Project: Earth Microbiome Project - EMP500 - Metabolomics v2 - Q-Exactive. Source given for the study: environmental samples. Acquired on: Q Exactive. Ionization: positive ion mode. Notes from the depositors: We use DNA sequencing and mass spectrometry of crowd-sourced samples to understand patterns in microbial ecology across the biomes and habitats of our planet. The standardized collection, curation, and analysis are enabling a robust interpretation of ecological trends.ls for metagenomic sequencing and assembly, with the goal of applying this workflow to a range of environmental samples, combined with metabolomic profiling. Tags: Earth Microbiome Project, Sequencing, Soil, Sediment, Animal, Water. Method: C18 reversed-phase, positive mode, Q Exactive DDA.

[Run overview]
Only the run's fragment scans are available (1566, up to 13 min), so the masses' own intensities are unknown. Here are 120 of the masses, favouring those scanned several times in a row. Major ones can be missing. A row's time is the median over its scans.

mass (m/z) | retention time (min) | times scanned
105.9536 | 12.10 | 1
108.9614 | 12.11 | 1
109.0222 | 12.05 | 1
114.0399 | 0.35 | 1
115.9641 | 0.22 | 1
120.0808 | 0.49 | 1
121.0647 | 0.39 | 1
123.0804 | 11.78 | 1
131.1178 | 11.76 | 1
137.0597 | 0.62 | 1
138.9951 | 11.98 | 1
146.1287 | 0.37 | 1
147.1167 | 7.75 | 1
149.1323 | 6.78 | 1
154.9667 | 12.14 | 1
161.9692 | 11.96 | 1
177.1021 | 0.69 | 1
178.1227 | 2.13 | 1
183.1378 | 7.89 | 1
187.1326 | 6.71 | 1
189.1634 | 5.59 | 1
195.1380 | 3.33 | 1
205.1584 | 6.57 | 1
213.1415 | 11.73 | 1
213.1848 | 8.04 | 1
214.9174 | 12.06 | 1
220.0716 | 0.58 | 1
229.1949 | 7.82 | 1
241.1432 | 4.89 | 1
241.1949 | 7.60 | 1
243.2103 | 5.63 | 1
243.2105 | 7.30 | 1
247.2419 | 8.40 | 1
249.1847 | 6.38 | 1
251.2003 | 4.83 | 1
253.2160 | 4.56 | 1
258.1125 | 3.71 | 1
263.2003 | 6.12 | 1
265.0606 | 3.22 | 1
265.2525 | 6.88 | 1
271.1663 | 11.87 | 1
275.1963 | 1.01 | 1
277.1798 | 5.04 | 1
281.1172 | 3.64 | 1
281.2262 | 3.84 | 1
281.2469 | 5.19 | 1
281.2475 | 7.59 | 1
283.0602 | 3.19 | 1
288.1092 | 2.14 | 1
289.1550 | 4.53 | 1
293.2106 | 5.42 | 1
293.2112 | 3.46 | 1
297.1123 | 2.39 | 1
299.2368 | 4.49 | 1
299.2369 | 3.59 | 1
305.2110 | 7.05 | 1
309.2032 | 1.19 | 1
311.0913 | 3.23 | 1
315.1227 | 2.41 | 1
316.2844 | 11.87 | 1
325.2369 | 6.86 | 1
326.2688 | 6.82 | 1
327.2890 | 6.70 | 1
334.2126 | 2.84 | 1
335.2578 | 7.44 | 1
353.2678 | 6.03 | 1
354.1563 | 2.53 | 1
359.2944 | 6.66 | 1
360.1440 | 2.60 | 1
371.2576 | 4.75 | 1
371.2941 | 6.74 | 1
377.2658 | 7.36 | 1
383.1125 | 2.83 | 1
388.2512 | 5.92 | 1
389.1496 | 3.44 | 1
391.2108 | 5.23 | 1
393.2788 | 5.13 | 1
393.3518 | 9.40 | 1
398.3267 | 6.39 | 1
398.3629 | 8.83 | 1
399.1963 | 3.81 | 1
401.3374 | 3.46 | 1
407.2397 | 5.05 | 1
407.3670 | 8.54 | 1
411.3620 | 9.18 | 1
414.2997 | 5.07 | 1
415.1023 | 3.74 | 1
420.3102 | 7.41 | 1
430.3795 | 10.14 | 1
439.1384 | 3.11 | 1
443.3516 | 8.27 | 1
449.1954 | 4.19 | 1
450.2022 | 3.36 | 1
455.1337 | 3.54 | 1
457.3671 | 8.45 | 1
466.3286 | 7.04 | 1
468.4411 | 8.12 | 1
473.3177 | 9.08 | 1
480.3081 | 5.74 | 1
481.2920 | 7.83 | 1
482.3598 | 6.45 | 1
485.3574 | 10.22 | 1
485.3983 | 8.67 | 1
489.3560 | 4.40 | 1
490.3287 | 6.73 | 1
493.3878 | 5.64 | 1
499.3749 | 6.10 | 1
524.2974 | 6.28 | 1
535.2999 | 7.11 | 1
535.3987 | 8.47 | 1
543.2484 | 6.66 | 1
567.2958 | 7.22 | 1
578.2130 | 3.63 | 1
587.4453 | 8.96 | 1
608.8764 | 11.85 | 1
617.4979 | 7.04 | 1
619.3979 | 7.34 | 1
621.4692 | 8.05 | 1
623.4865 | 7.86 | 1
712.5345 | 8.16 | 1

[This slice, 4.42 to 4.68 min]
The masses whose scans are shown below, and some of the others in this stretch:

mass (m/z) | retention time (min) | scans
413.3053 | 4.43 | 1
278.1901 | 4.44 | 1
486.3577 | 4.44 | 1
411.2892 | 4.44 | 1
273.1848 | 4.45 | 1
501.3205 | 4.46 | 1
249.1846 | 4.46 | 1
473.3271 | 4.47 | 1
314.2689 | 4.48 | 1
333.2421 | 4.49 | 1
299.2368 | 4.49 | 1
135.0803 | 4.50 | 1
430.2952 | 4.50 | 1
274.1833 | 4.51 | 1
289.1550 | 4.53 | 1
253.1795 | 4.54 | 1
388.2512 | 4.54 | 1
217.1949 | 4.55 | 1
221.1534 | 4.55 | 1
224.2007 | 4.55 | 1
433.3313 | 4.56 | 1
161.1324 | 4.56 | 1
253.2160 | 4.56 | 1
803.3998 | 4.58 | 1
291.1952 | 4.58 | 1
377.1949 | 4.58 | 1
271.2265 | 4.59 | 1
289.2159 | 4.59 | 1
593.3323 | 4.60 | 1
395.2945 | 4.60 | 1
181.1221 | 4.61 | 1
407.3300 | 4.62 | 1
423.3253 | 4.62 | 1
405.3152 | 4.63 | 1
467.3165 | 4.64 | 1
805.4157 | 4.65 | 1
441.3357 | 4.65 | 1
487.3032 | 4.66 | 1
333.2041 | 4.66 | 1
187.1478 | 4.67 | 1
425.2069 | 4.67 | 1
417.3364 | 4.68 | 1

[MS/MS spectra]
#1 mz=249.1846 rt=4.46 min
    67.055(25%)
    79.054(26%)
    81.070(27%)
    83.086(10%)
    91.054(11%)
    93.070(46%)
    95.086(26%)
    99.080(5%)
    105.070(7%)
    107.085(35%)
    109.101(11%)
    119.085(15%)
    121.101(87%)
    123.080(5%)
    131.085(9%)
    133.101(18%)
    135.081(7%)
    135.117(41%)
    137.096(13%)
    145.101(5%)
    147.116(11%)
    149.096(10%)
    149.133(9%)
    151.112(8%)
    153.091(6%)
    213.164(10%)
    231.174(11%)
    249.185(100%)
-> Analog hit: FA 18:3;O | [M+H-H2O]+ | delta -28.0313 | -C2H4. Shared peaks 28, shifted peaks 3. That gives C16H25O2+. Treat the relationship as a lead only.
Assigned peaks: 67.055 = C5H7+ | 79.054 = C6H7+ | 81.070 = C6H9+ | 83.086 = C6H11+ | 91.054 = C7H7+ | 93.070 = C7H9+ | 95.086 = C7H11+ | 105.070 = C8H9+ | 107.085 = C8H11+ | 109.101 = C8H13+ | 119.085 = C9H11+ | 131.085 = C10H11+ | 137.096 = C9H13O+ | 145.101 = C11H13+ | 149.096 = C10H13O+ | 213.164 = C16H21+ (2 H2O lost) | 231.174 = C16H23O+ (H2O lost) | 249.185 = C16H25O2+ (precursor)

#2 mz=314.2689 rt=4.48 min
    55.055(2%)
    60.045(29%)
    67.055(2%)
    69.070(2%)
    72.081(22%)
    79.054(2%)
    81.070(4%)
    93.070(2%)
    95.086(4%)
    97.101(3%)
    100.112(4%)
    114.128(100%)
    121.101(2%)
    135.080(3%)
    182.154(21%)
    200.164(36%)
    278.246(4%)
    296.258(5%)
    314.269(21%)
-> The ion is C18H36NO3+.
Assigned peaks: 60.045 = C2H6NO+ | 72.081 = C4H10N+ | 81.070 = C6H9+ | 95.086 = C7H11+ | 100.112 = C6H14N+ | 114.128 = C7H16N+ | 182.154 = C11H20NO+ | 200.164 = C11H22NO2+ | 296.258 = C18H34NO2+ (H2O lost) | 314.269 = C18H36NO3+ (precursor)

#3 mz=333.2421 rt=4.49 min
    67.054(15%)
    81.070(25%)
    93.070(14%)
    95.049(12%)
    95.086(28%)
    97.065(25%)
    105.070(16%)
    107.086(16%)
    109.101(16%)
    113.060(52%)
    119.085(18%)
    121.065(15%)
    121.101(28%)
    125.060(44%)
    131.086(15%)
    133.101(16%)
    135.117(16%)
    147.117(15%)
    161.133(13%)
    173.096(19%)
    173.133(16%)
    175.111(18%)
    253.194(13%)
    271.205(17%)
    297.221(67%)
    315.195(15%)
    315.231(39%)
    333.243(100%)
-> C21H33O3+; most likely C21H32O3 as [M+H]+. No structure assigned.
Assigned peaks: 67.054 = C5H7+ | 81.070 = C6H9+ | 93.070 = C7H9+ | 95.049 = C6H7O+ | 95.086 = C7H11+ | 97.065 = C6H9O+ | 105.070 = C8H9+ | 107.086 = C8H11+ | 109.101 = C8H13+ | 113.060 = C6H9O2+ | 119.085 = C9H11+ | 121.065 = C8H9O+ | 125.060 = C7H9O2+ | 131.086 = C10H11+ | 161.133 = C12H17+ | 173.096 = C12H13O+ | 173.133 = C13H17+ | 175.111 = C12H15O+ | 253.194 = C19H25+ | 271.205 = C19H27O+ (C2H6O2 lost) | 297.221 = C21H29O+ (2 H2O lost) | 315.231 = C21H31O2+ (H2O lost) | 333.243 = C21H33O3+ (precursor)
Ranked candidates for C21H32O3 [M+H]+: CCC1CCC2C3CCC4=CC(=O)C(O)(O)CC4(C)C3CCC12C (8%) | C=C1CCC(O)CC1=CC=C1CC(O)CC2(C)C1CCC2C(C)O (7%) | CC(O)C1CCC2C3CCC4=CC(=O)CC(O)C4(C)C3CCC12C (6%) | other (79%)

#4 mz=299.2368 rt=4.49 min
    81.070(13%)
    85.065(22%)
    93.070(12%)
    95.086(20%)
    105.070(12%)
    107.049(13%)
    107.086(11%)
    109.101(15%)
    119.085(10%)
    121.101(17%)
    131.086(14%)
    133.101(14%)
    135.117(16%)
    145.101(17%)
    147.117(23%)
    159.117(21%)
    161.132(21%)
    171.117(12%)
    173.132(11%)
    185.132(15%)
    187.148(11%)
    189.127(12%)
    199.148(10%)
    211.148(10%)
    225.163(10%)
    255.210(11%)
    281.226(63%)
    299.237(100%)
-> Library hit: pregnenolone; C21H32O2; [M+H-H2O]+; CC(=O)C1CCC2C3CC=C4CC(O)CCC4(C)C3CCC12C. (Lipids and lipid-like molecules / Steroids and steroid derivatives).
Assigned peaks: 81.070 = C6H9+ | 85.065 = C5H9O+ | 93.070 = C7H9+ | 95.086 = C7H11+ | 105.070 = C8H9+ | 107.086 = C8H11+ | 109.101 = C8H13+ | 119.085 = C9H11+ | 131.086 = C10H11+ | 145.101 = C11H13+ | 159.117 = C12H15+ | 161.132 = C12H17+ | 171.117 = C13H15+ | 173.132 = C13H17+ | 185.132 = C14H17+ | 187.148 = C14H19+ | 189.127 = C13H17O+ | 199.148 = C15H19+ | 211.148 = C16H19+ (C5H12O lost) | 225.163 = C17H21+ (C4H10O lost) | 255.210 = C19H27+ (C2H4O lost) | 281.226 = C21H29+ (H2O lost) | 299.237 = C21H31O+ (precursor)

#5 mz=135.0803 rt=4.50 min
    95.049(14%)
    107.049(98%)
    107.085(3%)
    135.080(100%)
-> The ion is C9H11O+. Likely class: Phenol ethers.
Assigned peaks: 95.049 = C6H7O+ (C3H4 lost) | 107.049 = C7H7O+ (C2H4 lost) | 135.080 = C9H11O+ (precursor)

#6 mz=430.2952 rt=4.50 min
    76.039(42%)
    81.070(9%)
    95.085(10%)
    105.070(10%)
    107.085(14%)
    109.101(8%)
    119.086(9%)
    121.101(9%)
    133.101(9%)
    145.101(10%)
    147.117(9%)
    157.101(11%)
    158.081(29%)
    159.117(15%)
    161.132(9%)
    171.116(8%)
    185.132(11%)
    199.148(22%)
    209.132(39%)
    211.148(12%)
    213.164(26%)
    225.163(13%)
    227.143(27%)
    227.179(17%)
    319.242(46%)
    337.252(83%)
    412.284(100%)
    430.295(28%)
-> Neutral formula C26H43NO6 ([M+H-2H2O]+); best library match glycocholic acid, SMILES O=C(O)CNC(=O)CCC(C)C1CCC2C3C(O)CC4CC(O)CCC4(C)C3CC(O)C12C. Compound class: Lipids and lipid-like molecules > Steroids and steroid derivatives.
Assigned peaks: 76.039 = C2H6NO2+ | 81.070 = C6H9+ | 95.085 = C7H11+ | 105.070 = C8H9+ | 107.085 = C8H11+ | 109.101 = C8H13+ | 119.086 = C9H11+ | 145.101 = C11H13+ | 157.101 = C12H13+ | 158.081 = C7H12NO3+ | 159.117 = C12H15+ | 161.132 = C12H17+ | 171.116 = C13H15+ | 185.132 = C14H17+ | 199.148 = C15H19+ | 209.132 = C16H17+ | 211.148 = C16H19+ | 213.164 = C16H21+ | 225.163 = C17H21+ | 227.143 = C16H19O+ | 227.179 = C17H23+ | 319.242 = C24H31+ | 337.252 = C24H33O+ (C2H7NO3 lost) | 412.284 = C26H38NO3+ (H2O lost) | 430.295 = C26H40NO4+ (precursor)

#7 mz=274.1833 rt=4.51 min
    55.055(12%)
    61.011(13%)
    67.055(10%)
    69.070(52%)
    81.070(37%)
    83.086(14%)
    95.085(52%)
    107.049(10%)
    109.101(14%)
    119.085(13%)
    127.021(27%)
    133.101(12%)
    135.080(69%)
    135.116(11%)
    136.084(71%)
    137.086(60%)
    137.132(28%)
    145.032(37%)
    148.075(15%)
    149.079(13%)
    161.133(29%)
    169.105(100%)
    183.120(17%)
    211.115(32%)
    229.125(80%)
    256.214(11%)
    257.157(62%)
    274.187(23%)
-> The ion is C14H28NO2S+.
Assigned peaks: 55.055 = C4H7+ | 61.011 = C2H5S+ | 67.055 = C5H7+ | 69.070 = C5H9+ | 81.070 = C6H9+ | 83.086 = C6H11+ | 95.085 = C7H11+ | 107.049 = C7H7O+ | 109.101 = C8H13+ | 119.085 = C9H11+ | 127.021 = C6H7OS+ | 135.080 = C9H11O+ | 137.132 = C10H17+ | 145.032 = C6H9O2S+ | 161.133 = C12H17+ | 169.105 = C10H17S+ | 183.120 = C11H19S+ (C3H9NO2 lost) | 211.115 = C12H19OS+ | 229.125 = C12H21O2S+ (C2H7N lost) | 257.157 = C14H25O2S+ (NH3 lost)

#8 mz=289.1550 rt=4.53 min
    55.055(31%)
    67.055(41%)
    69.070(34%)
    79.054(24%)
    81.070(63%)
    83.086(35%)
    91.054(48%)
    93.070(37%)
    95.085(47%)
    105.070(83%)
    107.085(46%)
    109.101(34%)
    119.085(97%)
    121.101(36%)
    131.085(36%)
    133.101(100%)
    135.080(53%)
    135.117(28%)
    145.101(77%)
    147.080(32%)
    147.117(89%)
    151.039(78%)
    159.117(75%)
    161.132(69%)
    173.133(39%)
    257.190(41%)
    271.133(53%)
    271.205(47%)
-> Level 4: C16H26O2 | [M+K]+.
Assigned peaks: 55.055 = C4H7+ | 67.055 = C5H7+ | 69.070 = C5H9+ | 79.054 = C6H7+ | 81.070 = C6H9+ | 83.086 = C6H11+ | 91.054 = C7H7+ | 93.070 = C7H9+ | 95.085 = C7H11+ | 105.070 = C8H9+ | 107.085 = C8H11+ | 109.101 = C8H13+ | 119.085 = C9H11+ | 131.085 = C10H11+ | 135.080 = C9H11O+ | 145.101 = C11H13+ | 147.080 = C10H11O+ | 159.117 = C12H15+ | 161.132 = C12H17+ | 173.133 = C13H17+

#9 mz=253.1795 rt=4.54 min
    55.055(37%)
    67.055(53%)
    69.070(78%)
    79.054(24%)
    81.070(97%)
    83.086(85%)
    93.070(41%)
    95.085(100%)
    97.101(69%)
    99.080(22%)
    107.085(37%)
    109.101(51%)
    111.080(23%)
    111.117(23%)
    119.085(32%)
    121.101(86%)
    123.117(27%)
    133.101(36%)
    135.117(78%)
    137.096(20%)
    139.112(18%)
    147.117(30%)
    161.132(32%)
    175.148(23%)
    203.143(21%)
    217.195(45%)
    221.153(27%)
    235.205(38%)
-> The ion is C15H25O3+.
Assigned peaks: 55.055 = C4H7+ | 67.055 = C5H7+ | 69.070 = C5H9+ | 79.054 = C6H7+ | 81.070 = C6H9+ | 83.086 = C6H11+ | 93.070 = C7H9+ | 95.085 = C7H11+ | 97.101 = C7H13+ | 99.080 = C6H11O+ | 107.085 = C8H11+ | 109.101 = C8H13+ | 111.080 = C7H11O+ | 111.117 = C8H15+ | 119.085 = C9H11+ | 137.096 = C9H13O+ | 139.112 = C9H15O+ | 161.132 = C12H17+ (C3H8O3 lost) | 175.148 = C13H19+ (C2H6O3 lost) | 203.143 = C14H19O+ | 221.153 = C14H21O2+ (CH4O lost)

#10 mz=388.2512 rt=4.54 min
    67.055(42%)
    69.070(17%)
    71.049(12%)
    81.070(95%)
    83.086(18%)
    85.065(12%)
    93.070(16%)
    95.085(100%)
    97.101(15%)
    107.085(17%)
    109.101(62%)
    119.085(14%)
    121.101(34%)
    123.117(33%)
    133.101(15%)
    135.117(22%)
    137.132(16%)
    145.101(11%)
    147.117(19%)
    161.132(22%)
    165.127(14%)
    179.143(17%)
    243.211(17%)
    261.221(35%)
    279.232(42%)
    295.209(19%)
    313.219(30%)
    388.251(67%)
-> Ion formula probably C20H38NO4S+.
Assigned peaks: 67.055 = C5H7+ | 69.070 = C5H9+ | 71.049 = C4H7O+ | 81.070 = C6H9+ | 83.086 = C6H11+ | 85.065 = C5H9O+ | 93.070 = C7H9+ | 95.085 = C7H11+ | 97.101 = C7H13+ | 107.085 = C8H11+ | 109.101 = C8H13+ | 119.085 = C9H11+ | 137.132 = C10H17+ | 145.101 = C11H13+ | 161.132 = C12H17+ | 165.127 = C11H17O+ | 179.143 = C12H19O+ | 243.211 = C18H27+ | 261.221 = C18H29O+ | 279.232 = C18H31O2+ | 295.209 = C18H31OS+ (C2H7NO3 lost) | 313.219 = C18H33O2S+ (C2H5NO2 lost) | 388.251 = C20H38NO4S+ (precursor)

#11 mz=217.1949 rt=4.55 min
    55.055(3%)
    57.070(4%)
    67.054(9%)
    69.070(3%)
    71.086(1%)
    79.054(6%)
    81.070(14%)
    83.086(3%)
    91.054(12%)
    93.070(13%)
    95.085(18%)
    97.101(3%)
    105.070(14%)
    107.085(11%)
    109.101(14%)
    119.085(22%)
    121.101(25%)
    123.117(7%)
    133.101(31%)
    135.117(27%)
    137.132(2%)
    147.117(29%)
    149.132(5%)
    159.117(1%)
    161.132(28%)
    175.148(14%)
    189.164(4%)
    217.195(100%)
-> The ion is C16H25+.
Assigned peaks: 55.055 = C4H7+ | 57.070 = C4H9+ | 67.054 = C5H7+ | 69.070 = C5H9+ | 71.086 = C5H11+ | 79.054 = C6H7+ | 81.070 = C6H9+ | 83.086 = C6H11+ | 91.054 = C7H7+ | 93.070 = C7H9+ | 95.085 = C7H11+ | 97.101 = C7H13+ | 105.070 = C8H9+ | 107.085 = C8H11+ | 109.101 = C8H13+ | 119.085 = C9H11+ (C7H14 lost) | 137.132 = C10H17+ (C6H8 lost) | 161.132 = C12H17+ (C4H8 lost) | 175.148 = C13H19+ (C3H6 lost) | 189.164 = C14H21+ (C2H4 lost) | 217.195 = C16H25+ (precursor)

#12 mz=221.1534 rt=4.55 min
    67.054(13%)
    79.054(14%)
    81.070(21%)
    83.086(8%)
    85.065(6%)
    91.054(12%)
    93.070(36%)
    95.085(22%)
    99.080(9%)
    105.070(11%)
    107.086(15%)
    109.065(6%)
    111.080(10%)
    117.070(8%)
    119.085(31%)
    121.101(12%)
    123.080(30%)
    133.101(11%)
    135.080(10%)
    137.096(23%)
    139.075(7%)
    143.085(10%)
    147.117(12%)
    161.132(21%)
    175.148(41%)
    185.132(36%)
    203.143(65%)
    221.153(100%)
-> The ion is C14H21O2+.
Assigned peaks: 67.054 = C5H7+ | 79.054 = C6H7+ | 81.070 = C6H9+ | 83.086 = C6H11+ | 85.065 = C5H9O+ | 91.054 = C7H7+ | 93.070 = C7H9+ | 95.085 = C7H11+ | 99.080 = C6H11O+ | 105.070 = C8H9+ | 107.086 = C8H11+ | 109.065 = C7H9O+ | 111.080 = C7H11O+ | 117.070 = C9H9+ | 119.085 = C9H11+ | 123.080 = C8H11O+ (C6H10O lost) | 135.080 = C9H11O+ (C5H10O lost) | 137.096 = C9H13O+ (C5H8O lost) | 139.075 = C8H11O2+ (C6H10 lost) | 143.085 = C11H11+ | 161.132 = C12H17+ (C2H4O2 lost) | 175.148 = C13H19+ (CH2O2 lost) | 185.132 = C14H17+ (2 H2O lost) | 203.143 = C14H19O+ (H2O lost) | 221.153 = C14H21O2+ (precursor)

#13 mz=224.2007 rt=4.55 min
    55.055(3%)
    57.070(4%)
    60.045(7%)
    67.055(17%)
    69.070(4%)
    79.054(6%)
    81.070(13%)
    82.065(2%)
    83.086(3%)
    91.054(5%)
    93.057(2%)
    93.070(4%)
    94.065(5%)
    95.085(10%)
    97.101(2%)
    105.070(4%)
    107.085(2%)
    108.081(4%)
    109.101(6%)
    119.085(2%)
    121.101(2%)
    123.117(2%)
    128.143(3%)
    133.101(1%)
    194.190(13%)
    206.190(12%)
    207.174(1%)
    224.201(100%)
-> The ion is C14H26NO+.
Assigned peaks: 55.055 = C4H7+ | 57.070 = C4H9+ | 60.045 = C2H6NO+ | 67.055 = C5H7+ | 69.070 = C5H9+ | 79.054 = C6H7+ | 81.070 = C6H9+ | 82.065 = C5H8N+ | 83.086 = C6H11+ | 91.054 = C7H7+ | 93.057 = C6H7N+• | 93.070 = C7H9+ | 94.065 = C6H8N+ | 95.085 = C7H11+ | 97.101 = C7H13+ | 105.070 = C8H9+ | 107.085 = C8H11+ | 108.081 = C7H10N+ | 109.101 = C8H13+ | 119.085 = C9H11+ | 128.143 = C8H18N+ (C6H8O lost) | 194.190 = C13H24N+ (CH2O lost) | 206.190 = C14H24N+ (H2O lost) | 207.174 = C14H23O+ (NH3 lost) | 224.201 = C14H26NO+ (precursor)

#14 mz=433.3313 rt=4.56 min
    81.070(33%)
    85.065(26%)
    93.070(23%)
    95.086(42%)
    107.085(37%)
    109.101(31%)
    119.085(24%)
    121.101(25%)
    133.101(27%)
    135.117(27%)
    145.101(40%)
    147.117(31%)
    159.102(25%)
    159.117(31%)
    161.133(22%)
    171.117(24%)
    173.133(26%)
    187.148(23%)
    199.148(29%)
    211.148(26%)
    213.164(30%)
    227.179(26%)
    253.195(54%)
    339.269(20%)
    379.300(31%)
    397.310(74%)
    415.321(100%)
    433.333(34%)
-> The ion is C27H45O4+. Likely class: Steroids and steroid derivatives.
Assigned peaks: 81.070 = C6H9+ | 85.065 = C5H9O+ | 93.070 = C7H9+ | 95.086 = C7H11+ | 107.085 = C8H11+ | 109.101 = C8H13+ | 119.085 = C9H11+ | 145.101 = C11H13+ | 159.102 = C8H15O3+ | 159.117 = C12H15+ | 161.133 = C12H17+ | 171.117 = C13H15+ | 173.133 = C13H17+ | 187.148 = C14H19+ | 199.148 = C15H19+ | 211.148 = C16H19+ | 213.164 = C16H21+ | 227.179 = C17H23+ | 379.300 = C27H39O+ (3 H2O lost) | 397.310 = C27H41O2+ (2 H2O lost) | 415.321 = C27H43O3+ (H2O lost) | 433.333 = C27H45O4+ (precursor)

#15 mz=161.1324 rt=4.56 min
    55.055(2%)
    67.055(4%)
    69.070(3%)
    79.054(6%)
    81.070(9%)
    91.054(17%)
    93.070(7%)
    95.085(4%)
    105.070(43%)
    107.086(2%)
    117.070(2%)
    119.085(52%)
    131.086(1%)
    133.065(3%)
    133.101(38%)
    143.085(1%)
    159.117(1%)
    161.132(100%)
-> The ion is C12H17+.
Assigned peaks: 67.055 = C5H7+ (C7H10 lost) | 69.070 = C5H9+ (C7H8 lost) | 79.054 = C6H7+ (C6H10 lost) | 81.070 = C6H9+ (C6H8 lost) | 91.054 = C7H7+ (C5H10 lost) | 93.070 = C7H9+ (C5H8 lost) | 95.085 = C7H11+ (C5H6 lost) | 105.070 = C8H9+ (C4H8 lost) | 117.070 = C9H9+ (C3H8 lost) | 119.085 = C9H11+ (C3H6 lost) | 161.132 = C12H17+ (precursor)

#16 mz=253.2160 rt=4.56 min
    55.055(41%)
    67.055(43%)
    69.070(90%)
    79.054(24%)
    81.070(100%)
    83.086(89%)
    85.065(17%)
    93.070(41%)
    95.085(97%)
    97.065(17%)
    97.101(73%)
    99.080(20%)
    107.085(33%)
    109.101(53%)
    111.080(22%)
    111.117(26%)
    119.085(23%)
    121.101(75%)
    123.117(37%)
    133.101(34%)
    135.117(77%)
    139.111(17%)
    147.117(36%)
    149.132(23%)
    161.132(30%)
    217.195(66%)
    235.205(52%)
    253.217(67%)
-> The ion is C16H29O2+. Likely class: Fatty Acyls.
Assigned peaks: 55.055 = C4H7+ | 67.055 = C5H7+ | 69.070 = C5H9+ | 79.054 = C6H7+ | 81.070 = C6H9+ | 83.086 = C6H11+ | 85.065 = C5H9O+ | 93.070 = C7H9+ | 95.085 = C7H11+ | 97.065 = C6H9O+ | 97.101 = C7H13+ | 99.080 = C6H11O+ | 107.085 = C8H11+ | 109.101 = C8H13+ | 111.080 = C7H11O+ | 111.117 = C8H15+ | 119.085 = C9H11+ | 139.111 = C9H15O+ | 217.195 = C16H25+ (2 H2O lost) | 235.205 = C16H27O+ (H2O lost) | 253.217 = C16H29O2+ (precursor)

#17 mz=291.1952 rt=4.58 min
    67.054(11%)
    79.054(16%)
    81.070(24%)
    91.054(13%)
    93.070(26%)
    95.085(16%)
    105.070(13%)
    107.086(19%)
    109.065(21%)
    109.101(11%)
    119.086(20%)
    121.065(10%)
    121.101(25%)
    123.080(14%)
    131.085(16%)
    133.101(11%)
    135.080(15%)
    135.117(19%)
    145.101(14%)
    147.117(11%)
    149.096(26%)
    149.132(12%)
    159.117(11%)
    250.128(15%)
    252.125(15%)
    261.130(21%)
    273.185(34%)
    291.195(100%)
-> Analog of 8-[3-oxo-2-[(E)-pent-2-enyl]cyclopenten-1-yl]octanoic acid (CCC=CCC1=C(CCCCCCCC(=O)O)CCC1=O); mass difference -2.0157, -H2. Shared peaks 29, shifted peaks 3. Formula C18H26O3, [M+H]+. The scaffold is a hypothesis.
Assigned peaks: 79.054 = C6H7+ | 81.070 = C6H9+ | 91.054 = C7H7+ | 93.070 = C7H9+ | 95.085 = C7H11+ | 105.070 = C8H9+ | 107.086 = C8H11+ | 109.065 = C7H9O+ | 109.101 = C8H13+ | 119.086 = C9H11+ | 121.065 = C8H9O+ | 123.080 = C8H11O+ | 131.085 = C10H11+ | 135.080 = C9H11O+ | 145.101 = C11H13+ | 149.096 = C10H13O+ | 159.117 = C12H15+ | 273.185 = C18H25O2+ (H2O lost) | 291.195 = C18H27O3+ (precursor)

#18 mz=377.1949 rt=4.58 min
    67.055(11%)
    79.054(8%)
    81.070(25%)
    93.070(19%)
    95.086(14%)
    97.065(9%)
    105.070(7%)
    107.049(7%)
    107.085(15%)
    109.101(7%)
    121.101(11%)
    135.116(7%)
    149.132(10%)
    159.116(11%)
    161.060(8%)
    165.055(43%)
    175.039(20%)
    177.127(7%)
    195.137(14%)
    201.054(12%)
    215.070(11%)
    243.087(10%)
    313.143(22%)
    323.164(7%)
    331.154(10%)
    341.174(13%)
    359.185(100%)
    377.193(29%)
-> The ion is C21H29O6+.
Assigned peaks: 67.055 = C5H7+ | 79.054 = C6H7+ | 81.070 = C6H9+ | 93.070 = C7H9+ | 95.086 = C7H11+ | 97.065 = C6H9O+ | 105.070 = C8H9+ | 107.049 = C7H7O+ | 107.085 = C8H11+ | 109.101 = C8H13+ | 159.116 = C12H15+ | 161.060 = C10H9O2+ | 165.055 = C9H9O3+ | 175.039 = C10H7O3+ | 177.127 = C12H17O+ | 195.137 = C12H19O2+ | 201.054 = C12H9O3+ | 215.070 = C13H11O3+ | 243.087 = C11H15O6+ | 313.143 = C19H21O4+ | 323.164 = C21H23O3+ (3 H2O lost) | 331.154 = C19H23O5+ (C2H6O lost) | 341.174 = C21H25O4+ (2 H2O lost) | 359.185 = C21H27O5+ (H2O lost) | 377.193 = C21H29O6+ (precursor)

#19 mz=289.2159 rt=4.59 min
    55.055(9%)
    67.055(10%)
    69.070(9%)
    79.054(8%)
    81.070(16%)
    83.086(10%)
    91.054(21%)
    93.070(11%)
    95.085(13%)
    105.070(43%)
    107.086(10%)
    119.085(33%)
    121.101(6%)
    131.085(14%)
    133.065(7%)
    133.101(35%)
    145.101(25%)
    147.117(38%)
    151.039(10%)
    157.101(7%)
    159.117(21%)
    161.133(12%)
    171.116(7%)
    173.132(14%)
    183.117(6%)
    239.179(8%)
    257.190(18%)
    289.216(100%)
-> The ion is C19H29O2+.
Assigned peaks: 55.055 = C4H7+ | 67.055 = C5H7+ | 69.070 = C5H9+ | 79.054 = C6H7+ | 81.070 = C6H9+ | 83.086 = C6H11+ | 91.054 = C7H7+ | 93.070 = C7H9+ | 95.085 = C7H11+ | 105.070 = C8H9+ | 107.086 = C8H11+ | 119.085 = C9H11+ | 131.085 = C10H11+ | 133.065 = C9H9O+ | 145.101 = C11H13+ | 157.101 = C12H13+ | 159.117 = C12H15+ | 161.133 = C12H17+ | 171.116 = C13H15+ | 173.132 = C13H17+ | 239.179 = C18H23+ | 257.190 = C18H25O+ (CH4O lost) | 289.216 = C19H29O2+ (precursor)

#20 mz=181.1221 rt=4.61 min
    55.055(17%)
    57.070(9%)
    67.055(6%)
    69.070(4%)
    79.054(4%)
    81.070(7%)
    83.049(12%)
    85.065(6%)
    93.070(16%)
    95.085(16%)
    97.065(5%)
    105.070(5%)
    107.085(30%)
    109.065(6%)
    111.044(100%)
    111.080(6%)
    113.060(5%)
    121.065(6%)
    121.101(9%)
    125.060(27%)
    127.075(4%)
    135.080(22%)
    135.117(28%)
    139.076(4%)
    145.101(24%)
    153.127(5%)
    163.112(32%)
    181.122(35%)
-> C11H17O2+; most likely C11H16O2 as [M+H]+. No structure assigned.
Assigned peaks: 55.055 = C4H7+ | 57.070 = C4H9+ | 67.055 = C5H7+ | 69.070 = C5H9+ | 81.070 = C6H9+ | 83.049 = C5H7O+ (C6H10O lost) | 85.065 = C5H9O+ (C6H8O lost) | 93.070 = C7H9+ (C4H8O2 lost) | 95.085 = C7H11+ (C4H6O2 lost) | 97.065 = C6H9O+ (C5H8O lost) | 105.070 = C8H9+ (C3H8O2 lost) | 107.085 = C8H11+ (C3H6O2 lost) | 109.065 = C7H9O+ (C4H8O lost) | 111.044 = C6H7O2+ (C5H10 lost) | 111.080 = C7H11O+ (C4H6O lost) | 113.060 = C6H9O2+ (C5H8 lost) | 121.065 = C8H9O+ (C3H8O lost) | 125.060 = C7H9O2+ (C4H8 lost) | 135.080 = C9H11O+ (C2H6O lost) | 139.076 = C8H11O2+ (C3H6 lost) | 145.101 = C11H13+ (2 H2O lost) | 153.127 = C10H17O+ (CO lost) | 163.112 = C11H15O+ (H2O lost) | 181.122 = C11H17O2+ (precursor)

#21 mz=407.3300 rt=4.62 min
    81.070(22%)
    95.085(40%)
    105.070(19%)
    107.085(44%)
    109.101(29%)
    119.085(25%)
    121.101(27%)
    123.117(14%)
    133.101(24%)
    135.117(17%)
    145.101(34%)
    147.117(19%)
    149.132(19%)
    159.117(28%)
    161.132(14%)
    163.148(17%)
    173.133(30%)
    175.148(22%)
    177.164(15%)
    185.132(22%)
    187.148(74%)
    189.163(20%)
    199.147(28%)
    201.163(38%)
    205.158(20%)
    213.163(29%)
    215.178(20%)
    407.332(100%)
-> The ion is C29H43O+. Likely class: Prenol lipids.
Assigned peaks: 81.070 = C6H9+ | 95.085 = C7H11+ | 105.070 = C8H9+ | 107.085 = C8H11+ | 109.101 = C8H13+ | 119.085 = C9H11+ | 145.101 = C11H13+ | 159.117 = C12H15+ | 161.132 = C12H17+ | 163.148 = C12H19+ | 173.133 = C13H17+ | 175.148 = C13H19+ | 177.164 = C13H21+ | 185.132 = C14H17+ | 187.148 = C14H19+ | 189.163 = C14H21+ | 199.147 = C15H19+ | 201.163 = C15H21+ | 205.158 = C14H21O+ | 213.163 = C16H21+ | 215.178 = C16H23+ | 407.332 = C29H43O+ (precursor)

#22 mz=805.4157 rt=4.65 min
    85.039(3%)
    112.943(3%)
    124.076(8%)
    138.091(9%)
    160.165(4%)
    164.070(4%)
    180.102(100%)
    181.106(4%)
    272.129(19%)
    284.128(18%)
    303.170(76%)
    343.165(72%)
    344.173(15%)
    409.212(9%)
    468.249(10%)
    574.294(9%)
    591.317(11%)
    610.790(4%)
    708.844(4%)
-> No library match. Formula: undetermined. Low-mass fragments fit 138.091 C8H12NO+, 124.076 C7H10NO+.

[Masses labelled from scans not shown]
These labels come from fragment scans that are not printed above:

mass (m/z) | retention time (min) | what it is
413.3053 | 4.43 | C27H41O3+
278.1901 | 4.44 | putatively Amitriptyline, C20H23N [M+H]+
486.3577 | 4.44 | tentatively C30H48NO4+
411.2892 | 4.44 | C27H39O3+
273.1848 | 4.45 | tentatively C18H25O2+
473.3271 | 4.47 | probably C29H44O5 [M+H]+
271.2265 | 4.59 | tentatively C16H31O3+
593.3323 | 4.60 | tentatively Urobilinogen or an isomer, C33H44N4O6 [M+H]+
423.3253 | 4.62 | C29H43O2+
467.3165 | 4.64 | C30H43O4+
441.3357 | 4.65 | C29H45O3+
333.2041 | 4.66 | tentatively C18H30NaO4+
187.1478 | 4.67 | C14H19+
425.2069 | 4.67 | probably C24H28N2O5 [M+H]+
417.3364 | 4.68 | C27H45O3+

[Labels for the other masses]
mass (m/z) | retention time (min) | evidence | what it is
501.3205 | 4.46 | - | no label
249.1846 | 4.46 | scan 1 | C16H25O2+
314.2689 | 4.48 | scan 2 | C18H36NO3+
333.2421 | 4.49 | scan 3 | probably C21H32O3 [M+H]+
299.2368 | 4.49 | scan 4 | putatively pregnenolone, C21H32O2 [M+H-H2O]+
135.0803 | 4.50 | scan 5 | C9H11O+
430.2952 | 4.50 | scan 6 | putatively glycocholic acid, C26H43NO6 [M+H-2H2O]+
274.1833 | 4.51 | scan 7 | C14H28NO2S+
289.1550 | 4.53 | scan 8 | probably C16H26O2 [M+K]+
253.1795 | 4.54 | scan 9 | C15H25O3+
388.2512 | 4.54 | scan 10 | tentatively C20H38NO4S+
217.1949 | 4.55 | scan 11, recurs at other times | C16H25+ (perhaps background, or a peak's tail)
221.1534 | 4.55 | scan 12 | C14H21O2+
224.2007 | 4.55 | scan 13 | C14H26NO+
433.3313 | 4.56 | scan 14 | C27H45O4+
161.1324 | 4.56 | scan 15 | C12H17+
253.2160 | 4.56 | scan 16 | C16H29O2+
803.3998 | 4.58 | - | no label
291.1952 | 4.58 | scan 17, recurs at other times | probably C18H26O3 [M+H]+ (perhaps background, or a peak's tail)
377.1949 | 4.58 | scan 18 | C21H29O6+
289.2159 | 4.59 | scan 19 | C19H29O2+
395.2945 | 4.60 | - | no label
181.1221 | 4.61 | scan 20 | probably C11H16O2 [M+H]+
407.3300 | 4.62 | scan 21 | C29H43O+
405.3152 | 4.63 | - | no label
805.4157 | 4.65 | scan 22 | no label
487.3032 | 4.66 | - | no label